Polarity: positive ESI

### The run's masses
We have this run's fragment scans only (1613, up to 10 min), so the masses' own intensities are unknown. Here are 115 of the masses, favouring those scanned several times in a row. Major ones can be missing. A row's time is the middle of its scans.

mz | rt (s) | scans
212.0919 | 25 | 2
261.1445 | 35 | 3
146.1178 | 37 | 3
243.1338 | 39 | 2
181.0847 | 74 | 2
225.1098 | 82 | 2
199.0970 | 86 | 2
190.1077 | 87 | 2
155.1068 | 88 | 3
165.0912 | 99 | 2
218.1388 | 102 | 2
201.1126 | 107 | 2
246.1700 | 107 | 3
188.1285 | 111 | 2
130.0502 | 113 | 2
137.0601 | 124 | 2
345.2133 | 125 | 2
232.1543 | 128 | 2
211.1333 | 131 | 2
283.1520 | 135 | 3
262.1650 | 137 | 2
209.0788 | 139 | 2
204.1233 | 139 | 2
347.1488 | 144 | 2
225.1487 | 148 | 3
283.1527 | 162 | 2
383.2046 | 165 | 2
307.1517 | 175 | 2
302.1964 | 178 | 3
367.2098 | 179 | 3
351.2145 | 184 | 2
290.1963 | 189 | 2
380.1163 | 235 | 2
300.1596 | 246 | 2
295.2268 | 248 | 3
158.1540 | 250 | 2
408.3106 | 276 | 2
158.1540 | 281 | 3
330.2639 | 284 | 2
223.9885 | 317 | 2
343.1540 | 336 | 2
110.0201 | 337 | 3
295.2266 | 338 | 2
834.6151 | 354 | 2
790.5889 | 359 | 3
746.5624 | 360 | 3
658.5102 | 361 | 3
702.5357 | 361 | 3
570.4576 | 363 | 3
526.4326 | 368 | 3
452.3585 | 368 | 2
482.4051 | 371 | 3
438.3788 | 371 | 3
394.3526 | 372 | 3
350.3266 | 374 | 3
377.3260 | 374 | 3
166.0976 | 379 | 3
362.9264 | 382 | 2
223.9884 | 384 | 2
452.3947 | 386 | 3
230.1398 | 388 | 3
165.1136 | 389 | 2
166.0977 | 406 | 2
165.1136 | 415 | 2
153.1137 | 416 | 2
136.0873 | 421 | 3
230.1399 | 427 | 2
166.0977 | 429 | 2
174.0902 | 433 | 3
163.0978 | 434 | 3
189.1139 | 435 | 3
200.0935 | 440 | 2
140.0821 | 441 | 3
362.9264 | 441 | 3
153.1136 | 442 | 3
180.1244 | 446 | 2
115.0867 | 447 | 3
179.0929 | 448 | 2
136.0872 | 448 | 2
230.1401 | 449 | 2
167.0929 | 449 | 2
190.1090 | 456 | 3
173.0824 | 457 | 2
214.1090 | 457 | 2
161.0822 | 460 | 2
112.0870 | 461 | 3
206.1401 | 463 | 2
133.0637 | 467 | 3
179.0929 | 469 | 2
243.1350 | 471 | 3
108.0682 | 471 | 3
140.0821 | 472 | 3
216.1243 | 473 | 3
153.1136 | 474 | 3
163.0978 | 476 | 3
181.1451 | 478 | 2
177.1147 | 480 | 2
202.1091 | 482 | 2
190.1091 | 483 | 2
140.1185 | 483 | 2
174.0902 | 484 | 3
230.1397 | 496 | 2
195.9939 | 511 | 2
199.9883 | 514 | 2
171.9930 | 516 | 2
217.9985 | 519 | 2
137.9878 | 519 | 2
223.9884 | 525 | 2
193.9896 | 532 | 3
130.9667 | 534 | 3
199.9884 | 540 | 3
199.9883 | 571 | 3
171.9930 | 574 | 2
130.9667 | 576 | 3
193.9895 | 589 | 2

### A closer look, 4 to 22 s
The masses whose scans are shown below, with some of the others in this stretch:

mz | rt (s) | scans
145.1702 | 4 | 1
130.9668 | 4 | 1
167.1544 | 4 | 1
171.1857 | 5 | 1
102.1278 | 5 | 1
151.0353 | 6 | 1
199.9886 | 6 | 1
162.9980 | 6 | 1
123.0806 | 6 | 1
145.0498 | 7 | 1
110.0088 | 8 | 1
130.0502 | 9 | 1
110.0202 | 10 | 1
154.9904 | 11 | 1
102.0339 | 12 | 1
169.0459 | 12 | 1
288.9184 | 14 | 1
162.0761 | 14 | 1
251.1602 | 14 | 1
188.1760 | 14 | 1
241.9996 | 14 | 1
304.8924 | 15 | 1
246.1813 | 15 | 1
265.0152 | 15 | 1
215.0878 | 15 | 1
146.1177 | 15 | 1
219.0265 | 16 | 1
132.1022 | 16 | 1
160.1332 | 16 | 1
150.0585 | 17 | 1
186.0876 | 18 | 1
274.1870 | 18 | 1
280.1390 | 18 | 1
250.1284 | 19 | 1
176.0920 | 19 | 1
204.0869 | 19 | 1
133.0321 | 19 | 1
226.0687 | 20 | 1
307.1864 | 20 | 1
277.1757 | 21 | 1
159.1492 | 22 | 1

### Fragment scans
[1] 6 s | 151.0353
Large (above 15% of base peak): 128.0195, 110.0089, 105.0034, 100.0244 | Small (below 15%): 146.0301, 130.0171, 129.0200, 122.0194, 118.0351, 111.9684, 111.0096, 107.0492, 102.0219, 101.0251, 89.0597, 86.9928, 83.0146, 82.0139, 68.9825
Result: Probably not a sample metabolite as such: magnesium adduct ion, MgC5H7N2O2+. Estimated probability 0.79.

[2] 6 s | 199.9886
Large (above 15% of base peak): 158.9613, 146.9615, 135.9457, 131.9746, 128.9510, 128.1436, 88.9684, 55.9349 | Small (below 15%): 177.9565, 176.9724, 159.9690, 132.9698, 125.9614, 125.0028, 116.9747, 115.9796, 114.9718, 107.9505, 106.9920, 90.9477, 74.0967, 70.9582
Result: Reads as inorganic or metal-containing ion. Estimated probability 0.80.

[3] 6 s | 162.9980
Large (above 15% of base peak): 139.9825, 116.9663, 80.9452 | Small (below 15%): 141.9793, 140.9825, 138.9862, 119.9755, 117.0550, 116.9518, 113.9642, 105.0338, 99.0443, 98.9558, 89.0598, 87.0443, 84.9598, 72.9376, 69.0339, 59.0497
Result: Reads as inorganic or metal-containing ion. Estimated probability 0.80.

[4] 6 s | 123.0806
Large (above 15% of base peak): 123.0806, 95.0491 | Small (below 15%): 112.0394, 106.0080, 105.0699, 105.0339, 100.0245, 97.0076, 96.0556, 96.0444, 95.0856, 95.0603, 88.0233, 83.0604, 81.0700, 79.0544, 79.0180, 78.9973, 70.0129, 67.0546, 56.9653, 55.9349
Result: C8H11O+; most likely C8H10O as [M+H]+. No structure assigned.

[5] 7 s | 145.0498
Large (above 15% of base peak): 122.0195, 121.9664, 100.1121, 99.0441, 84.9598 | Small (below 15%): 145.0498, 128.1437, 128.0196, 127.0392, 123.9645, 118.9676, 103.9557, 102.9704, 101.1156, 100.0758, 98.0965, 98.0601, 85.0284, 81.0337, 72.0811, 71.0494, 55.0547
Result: The ion is C6H9O4+. Much of the strong signal is not assigned to this ion.

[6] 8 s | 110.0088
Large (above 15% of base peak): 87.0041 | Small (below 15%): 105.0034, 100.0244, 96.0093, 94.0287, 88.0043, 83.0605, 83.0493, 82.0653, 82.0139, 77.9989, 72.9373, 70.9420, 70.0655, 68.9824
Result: Probably not a sample metabolite as such: magnesium adduct ion, MgC3H4NO2+. Estimated probability 0.94.

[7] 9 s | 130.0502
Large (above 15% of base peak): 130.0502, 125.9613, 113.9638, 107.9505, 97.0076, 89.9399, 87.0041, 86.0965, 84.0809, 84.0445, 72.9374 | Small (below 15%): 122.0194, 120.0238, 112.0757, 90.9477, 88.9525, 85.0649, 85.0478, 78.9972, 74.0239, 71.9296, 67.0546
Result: C5H8NO3+; most likely C5H7NO3 as [M+H]+. No structure assigned. Much of the strong signal is not assigned to this ion.

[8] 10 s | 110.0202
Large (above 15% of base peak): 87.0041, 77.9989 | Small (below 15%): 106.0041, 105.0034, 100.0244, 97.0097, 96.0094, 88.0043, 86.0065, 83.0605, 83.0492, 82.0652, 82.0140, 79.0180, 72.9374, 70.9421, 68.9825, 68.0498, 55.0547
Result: Reads as inorganic or metal-containing ion. Estimated probability 0.91.

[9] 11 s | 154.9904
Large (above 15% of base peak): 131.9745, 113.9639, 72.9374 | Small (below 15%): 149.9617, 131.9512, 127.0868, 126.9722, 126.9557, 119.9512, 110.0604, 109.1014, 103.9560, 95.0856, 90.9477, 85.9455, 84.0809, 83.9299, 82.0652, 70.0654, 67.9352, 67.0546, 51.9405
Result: Reads as inorganic or metal-containing ion. Estimated probability 0.80.

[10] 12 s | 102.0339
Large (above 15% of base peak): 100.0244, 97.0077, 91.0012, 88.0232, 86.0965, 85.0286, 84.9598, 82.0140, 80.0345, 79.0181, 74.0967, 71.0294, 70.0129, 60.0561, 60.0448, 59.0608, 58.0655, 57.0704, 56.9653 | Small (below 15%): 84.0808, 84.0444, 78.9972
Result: No confident match or formula.

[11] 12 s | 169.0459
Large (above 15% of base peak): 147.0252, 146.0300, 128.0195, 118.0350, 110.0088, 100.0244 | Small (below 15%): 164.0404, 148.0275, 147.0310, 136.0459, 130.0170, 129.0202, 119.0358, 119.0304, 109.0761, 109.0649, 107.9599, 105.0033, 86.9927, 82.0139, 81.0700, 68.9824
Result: Probably not a sample metabolite as such: magnesium adduct ion, MgC5H9N2O3+. A better scan would help confirm this. Estimated probability 0.91.

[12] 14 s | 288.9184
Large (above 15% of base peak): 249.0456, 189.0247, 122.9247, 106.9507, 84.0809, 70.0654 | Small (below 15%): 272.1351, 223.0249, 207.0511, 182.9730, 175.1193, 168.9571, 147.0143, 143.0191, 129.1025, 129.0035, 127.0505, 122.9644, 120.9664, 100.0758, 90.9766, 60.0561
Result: Reads as inorganic or metal-containing ion. A better scan would help confirm this. Estimated probability 0.77.

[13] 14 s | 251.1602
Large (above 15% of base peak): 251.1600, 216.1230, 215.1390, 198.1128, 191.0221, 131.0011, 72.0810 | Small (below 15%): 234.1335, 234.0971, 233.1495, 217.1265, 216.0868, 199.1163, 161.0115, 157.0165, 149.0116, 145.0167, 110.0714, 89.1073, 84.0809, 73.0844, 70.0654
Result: C10H23N2O5+; most likely C10H22N2O5 as [M+H]+. No structure assigned. Estimated probability 0.95. Class: Organooxygen compounds.
Annotated peaks: 251.1600: C10H23N2O5+ (precursor); 234.1335: C10H20NO5+ (NH3 lost); 233.1495: C10H21N2O4+ (H2O lost); 216.1230: C10H18NO4+ (H2O + NH3 lost); 215.1390: C10H19N2O3+ (2 H2O lost); 198.1128: C10H16NO3+ (2 H2O + NH3 lost); 89.1073: C4H13N2+ (C6H10O5 lost); 84.0809: C5H10N+ (C5H13NO5 lost); 72.0810: C4H10N+ (C6H13NO5 lost); 70.0654: C4H8N+ (C6H15NO5 lost)
Candidates for C10H22N2O5 [M+H]+, with the chance of each: 0.05 NCCCCNCC(=O)C(O)C(O)C(O)CO (in silico); 0.04 NCCCCNC1C(O)OC(CO)C(O)C1O (in silico); 0.04 NCCCCNCC1(O)OC(CO)C(O)C1O (in silico); 0.03 NCCCCNC(C=O)C(O)C(O)C(O)CO (in silico); 0.84 not listed

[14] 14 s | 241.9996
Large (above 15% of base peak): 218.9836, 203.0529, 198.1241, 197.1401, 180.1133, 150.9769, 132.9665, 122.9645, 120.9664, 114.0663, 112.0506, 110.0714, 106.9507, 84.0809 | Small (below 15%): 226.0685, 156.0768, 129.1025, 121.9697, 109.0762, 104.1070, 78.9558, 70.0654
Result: Reads as inorganic or metal-containing ion. A better scan would help confirm this. Estimated probability 0.78.

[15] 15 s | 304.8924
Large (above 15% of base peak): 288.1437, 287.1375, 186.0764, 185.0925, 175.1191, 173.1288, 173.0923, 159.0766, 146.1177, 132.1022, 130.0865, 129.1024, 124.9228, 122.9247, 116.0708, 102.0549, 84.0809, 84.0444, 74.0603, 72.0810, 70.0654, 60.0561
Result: Reads as inorganic or metal-containing ion. A better scan would help confirm this. Estimated probability 0.78.

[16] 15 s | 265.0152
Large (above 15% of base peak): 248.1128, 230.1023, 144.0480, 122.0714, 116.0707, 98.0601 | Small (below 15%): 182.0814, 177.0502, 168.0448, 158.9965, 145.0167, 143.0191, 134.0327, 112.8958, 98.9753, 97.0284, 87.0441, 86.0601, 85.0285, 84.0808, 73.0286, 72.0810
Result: Probably not a sample metabolite as such: calcium adduct ion, CaC12H10O3Na+. A better scan would help confirm this. Estimated probability 0.72.

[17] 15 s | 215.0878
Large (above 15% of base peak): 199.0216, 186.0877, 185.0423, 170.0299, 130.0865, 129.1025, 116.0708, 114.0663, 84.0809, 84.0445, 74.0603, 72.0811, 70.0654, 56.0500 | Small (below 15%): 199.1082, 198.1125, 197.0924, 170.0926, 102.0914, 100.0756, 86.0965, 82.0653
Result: Mass differences fit C2H7N to 170.0299. By mass alone: 114.0663 C4H8N3O+.

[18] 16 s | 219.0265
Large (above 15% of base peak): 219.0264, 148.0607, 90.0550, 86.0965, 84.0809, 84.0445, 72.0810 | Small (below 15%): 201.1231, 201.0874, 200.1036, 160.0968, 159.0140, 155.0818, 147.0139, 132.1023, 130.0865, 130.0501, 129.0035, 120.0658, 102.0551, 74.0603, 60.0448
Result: By mass alone: 130.0501 C5H8NO3+, 102.0551 C4H8NO2+, 90.0550 C3H8NO2+, 84.0445 C4H6NO+, 74.0603 C3H8NO+, 60.0448 C2H6NO+.

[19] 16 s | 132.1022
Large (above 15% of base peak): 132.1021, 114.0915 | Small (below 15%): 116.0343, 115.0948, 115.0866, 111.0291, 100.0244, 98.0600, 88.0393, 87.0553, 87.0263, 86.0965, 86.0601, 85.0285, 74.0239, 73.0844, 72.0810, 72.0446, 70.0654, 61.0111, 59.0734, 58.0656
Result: C6H14NO2+; most likely C6H13NO2 as [M+H]+. No structure assigned. Estimated probability 0.82.
Annotated peaks: 132.1021: C6H14NO2+ (precursor); 114.0915: C6H12NO+ (H2O lost); 98.0600: C5H8NO+; 88.0393: C3H6NO2+ (C3H8 lost); 86.0965: C5H12N+ (CH2O2 lost); 86.0601: C4H8NO+ (C2H6O lost); 74.0239: C2H4NO2+ (C4H10 lost); 72.0810: C4H10N+ (C2H4O2 lost); 72.0446: C3H6NO+ (C3H8O lost); 70.0654: C4H8N+ (C2H6O2 lost); 58.0656: C3H8N+ (C3H6O2 lost)

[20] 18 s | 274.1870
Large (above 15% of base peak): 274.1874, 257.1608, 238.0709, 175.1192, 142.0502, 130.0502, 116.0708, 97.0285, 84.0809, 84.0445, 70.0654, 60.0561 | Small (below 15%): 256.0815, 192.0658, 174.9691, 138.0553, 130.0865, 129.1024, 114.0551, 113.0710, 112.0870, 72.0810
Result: C11H24N5O3+; most likely C11H23N5O3 as [M+H]+. No structure assigned. Estimated probability 0.98. Class: Carboxylic acids and derivatives.
Annotated peaks: 274.1874: C11H24N5O3+ (precursor); 257.1608: C11H21N4O3+ (NH3 lost); 175.1192: C6H15N4O2+ (C5H9NO lost); 142.0502: C6H8NO3+ (C5H16N4 lost); 138.0553: C7H8NO2+; 130.0865: C6H12NO2+ (C5H12N4O lost); 130.0502: C5H8NO3+ (C6H16N4 lost); 129.1024: C6H13N2O+ (C5H11N3O2 lost); 116.0708: C5H10NO2+ (C6H14N4O lost); 114.0551: C5H8NO2+ (C6H16N4O lost); 113.0710: C5H9N2O+ (C6H15N3O2 lost); 112.0870: C5H10N3+ (C6H14N2O3 lost); 97.0285: C5H5O2+ (C6H19N5O lost); 84.0809: C5H10N+ (C6H14N4O3 lost); 84.0445: C4H6NO+ (C7H18N4O2 lost); 72.0810: C4H10N+; 70.0654: C4H8N+

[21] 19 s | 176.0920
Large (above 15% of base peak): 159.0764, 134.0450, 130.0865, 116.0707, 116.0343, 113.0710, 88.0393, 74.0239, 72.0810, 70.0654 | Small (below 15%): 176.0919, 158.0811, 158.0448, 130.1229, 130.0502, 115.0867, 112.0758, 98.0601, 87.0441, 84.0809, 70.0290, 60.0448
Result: C7H14NO4+; most likely C7H13NO4 as [M+H]+. No structure assigned. Estimated probability 0.97. Class: Carboxylic acids and derivatives.
Annotated peaks: 176.0919: C7H14NO4+ (precursor); 158.0811: C7H12NO3+ (H2O lost); 134.0450: C4H8NO4+ (C3H6 lost); 130.0865: C6H12NO2+ (CH2O2 lost); 130.0502: C5H8NO3+ (C2H6O lost); 116.0707: C5H10NO2+ (C2H4O2 lost); 116.0343: C4H6NO3+ (C3H8O lost); 112.0758: C6H10NO+ (CH2O2 + H2O lost); 98.0601: C5H8NO+ (C2H6O3 lost); 88.0393: C3H6NO2+ (C4H8O2 lost); 87.0441: C4H7O2+ (C3H7NO2 lost); 84.0809: C5H10N+ (C2H4O4 lost); 74.0239: C2H4NO2+ (C5H10O2 lost); 72.0810: C4H10N+ (C3H4O4 lost); 70.0654: C4H8N+ (C3H6O4 lost); 70.0290: C3H4NO+ (C4H10O3 lost); 60.0448: C2H6NO+ (C5H8O3 lost)

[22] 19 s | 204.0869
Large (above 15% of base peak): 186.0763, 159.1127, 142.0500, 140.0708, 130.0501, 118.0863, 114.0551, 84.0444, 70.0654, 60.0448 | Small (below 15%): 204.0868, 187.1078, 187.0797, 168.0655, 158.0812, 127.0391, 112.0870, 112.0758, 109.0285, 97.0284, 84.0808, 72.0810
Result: C8H14NO5+; most likely C8H13NO5 as [M+H]+. No structure assigned. Estimated probability 0.84. Class: Carboxylic acids and derivatives.
Annotated peaks: 204.0868: C8H14NO5+ (precursor); 186.0763: C8H12NO4+ (H2O lost); 168.0655: C8H10NO3+ (2 H2O lost); 158.0812: C7H12NO3+ (CH2O2 lost); 142.0500: C6H8NO3+ (C2H6O2 lost); 140.0708: C7H10NO2+ (CH2O2 + H2O lost); 130.0501: C5H8NO3+ (C3H6O2 lost); 118.0863: C5H12NO2+ (C3H2O3 lost); 114.0551: C5H8NO2+ (C3H6O3 lost); 109.0285: C6H5O2+; 84.0444: C4H6NO+ (C4H8O4 lost); 72.0810: C4H10N+ (C4H4O5 lost); 70.0654: C4H8N+ (C4H6O5 lost); 60.0448: C2H6NO+ (C6H8O4 lost)

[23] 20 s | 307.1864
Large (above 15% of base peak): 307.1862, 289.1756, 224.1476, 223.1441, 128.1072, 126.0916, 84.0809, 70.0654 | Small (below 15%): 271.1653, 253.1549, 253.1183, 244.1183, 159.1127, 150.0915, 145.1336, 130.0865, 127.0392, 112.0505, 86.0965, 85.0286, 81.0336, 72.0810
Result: C13H27N2O6+; most likely C13H26N2O6 as [M+H]+. No structure assigned. Estimated probability 0.98. Class: Organooxygen compounds.
Annotated peaks: 307.1862: C13H27N2O6+ (precursor); 289.1756: C13H25N2O5+ (H2O lost); 271.1653: C13H23N2O4+ (2 H2O lost); 253.1549: C13H21N2O3+ (3 H2O lost); 244.1183: C11H18NO5+; 223.1441: C12H19N2O2+; 159.1127: C7H15N2O2+ (C6H12O4 lost); 150.0915: C9H12NO+; 145.1336: C7H17N2O+ (C6H10O5 lost); 130.0865: C6H12NO2+ (C7H15NO4 lost); 128.1072: C7H14NO+ (C6H13NO5 lost); 127.0392: C6H7O3+; 126.0916: C7H12NO+ (C6H15NO5 lost); 86.0965: C5H12N+; 85.0286: C4H5O2+; 84.0809: C5H10N+; 81.0336: C5H5O+; 72.0810: C4H10N+; 70.0654: C4H8N+
Candidates for C13H26N2O6 [M+H]+, with the chance of each: 0.22 CC(=O)NCCCCCNCC(=O)C(O)C(O)C(O)CO (in silico); 0.78 not listed

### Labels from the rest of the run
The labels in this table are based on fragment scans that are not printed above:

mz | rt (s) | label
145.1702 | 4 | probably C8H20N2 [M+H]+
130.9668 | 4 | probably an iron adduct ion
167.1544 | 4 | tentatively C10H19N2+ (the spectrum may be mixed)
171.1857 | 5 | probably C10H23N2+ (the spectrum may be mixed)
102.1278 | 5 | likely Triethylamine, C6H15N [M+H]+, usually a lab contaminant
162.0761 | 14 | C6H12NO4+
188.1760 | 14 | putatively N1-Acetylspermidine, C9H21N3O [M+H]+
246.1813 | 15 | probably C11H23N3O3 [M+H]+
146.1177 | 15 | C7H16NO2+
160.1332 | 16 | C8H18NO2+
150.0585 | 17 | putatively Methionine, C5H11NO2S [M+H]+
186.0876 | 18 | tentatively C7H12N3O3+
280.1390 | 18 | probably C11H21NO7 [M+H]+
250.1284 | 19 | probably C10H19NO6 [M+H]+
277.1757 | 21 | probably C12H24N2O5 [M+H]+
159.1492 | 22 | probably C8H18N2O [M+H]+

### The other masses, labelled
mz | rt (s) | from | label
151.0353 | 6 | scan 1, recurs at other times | probably a magnesium adduct ion (perhaps background, or a peak's tail)
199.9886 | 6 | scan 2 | probably an inorganic or metal-containing ion
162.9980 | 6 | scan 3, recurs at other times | probably an inorganic or metal-containing ion (perhaps background, or a peak's tail)
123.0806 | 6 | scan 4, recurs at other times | probably C8H10O [M+H]+ (perhaps background, or a peak's tail)
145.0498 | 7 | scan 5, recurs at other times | probably C6H9O4+ (the spectrum may be mixed) (perhaps background, or a peak's tail)
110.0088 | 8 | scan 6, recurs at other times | probably a magnesium adduct ion (perhaps background, or a peak's tail)
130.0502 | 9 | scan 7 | probably C5H7NO3 [M+H]+ (the spectrum may be mixed)
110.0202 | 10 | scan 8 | probably an inorganic or metal-containing ion
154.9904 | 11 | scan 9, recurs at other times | probably an inorganic or metal-containing ion (perhaps background, or a peak's tail)
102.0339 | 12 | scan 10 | not assigned
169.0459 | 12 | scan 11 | probably a magnesium adduct ion
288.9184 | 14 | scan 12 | probably an inorganic or metal-containing ion
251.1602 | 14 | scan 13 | probably C10H22N2O5 [M+H]+
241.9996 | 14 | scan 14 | probably an inorganic or metal-containing ion
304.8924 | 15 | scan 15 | probably an inorganic or metal-containing ion
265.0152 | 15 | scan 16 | probably a calcium adduct ion
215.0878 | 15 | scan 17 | not assigned
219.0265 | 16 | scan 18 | not assigned
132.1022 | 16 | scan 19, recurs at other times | probably C6H13NO2 [M+H]+ (perhaps background, or a peak's tail)
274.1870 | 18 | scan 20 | probably C11H23N5O3 [M+H]+
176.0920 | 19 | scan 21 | probably C7H13NO4 [M+H]+
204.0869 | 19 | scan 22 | probably C8H13NO5 [M+H]+
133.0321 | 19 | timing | probably [M+H-NH3]+ of the molecule that gives 150.0585 (putatively Methionine)
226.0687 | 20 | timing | probably [M+Na]+ of the molecule that gives 204.0869 (C8H13NO5)
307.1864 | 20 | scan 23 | probably C13H26N2O6 [M+H]+

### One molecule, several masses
- At 17 s, 2 masses probably come from one molecule, putatively Methionine (C5H11NO2S): 150.0585 [M+H]+ and 133.0321 [M+H-NH3]+.
- At 19 s, 2 masses probably come from one molecule, C8H13NO5: 204.0869 [M+H]+ and 226.0687 [M+Na]+.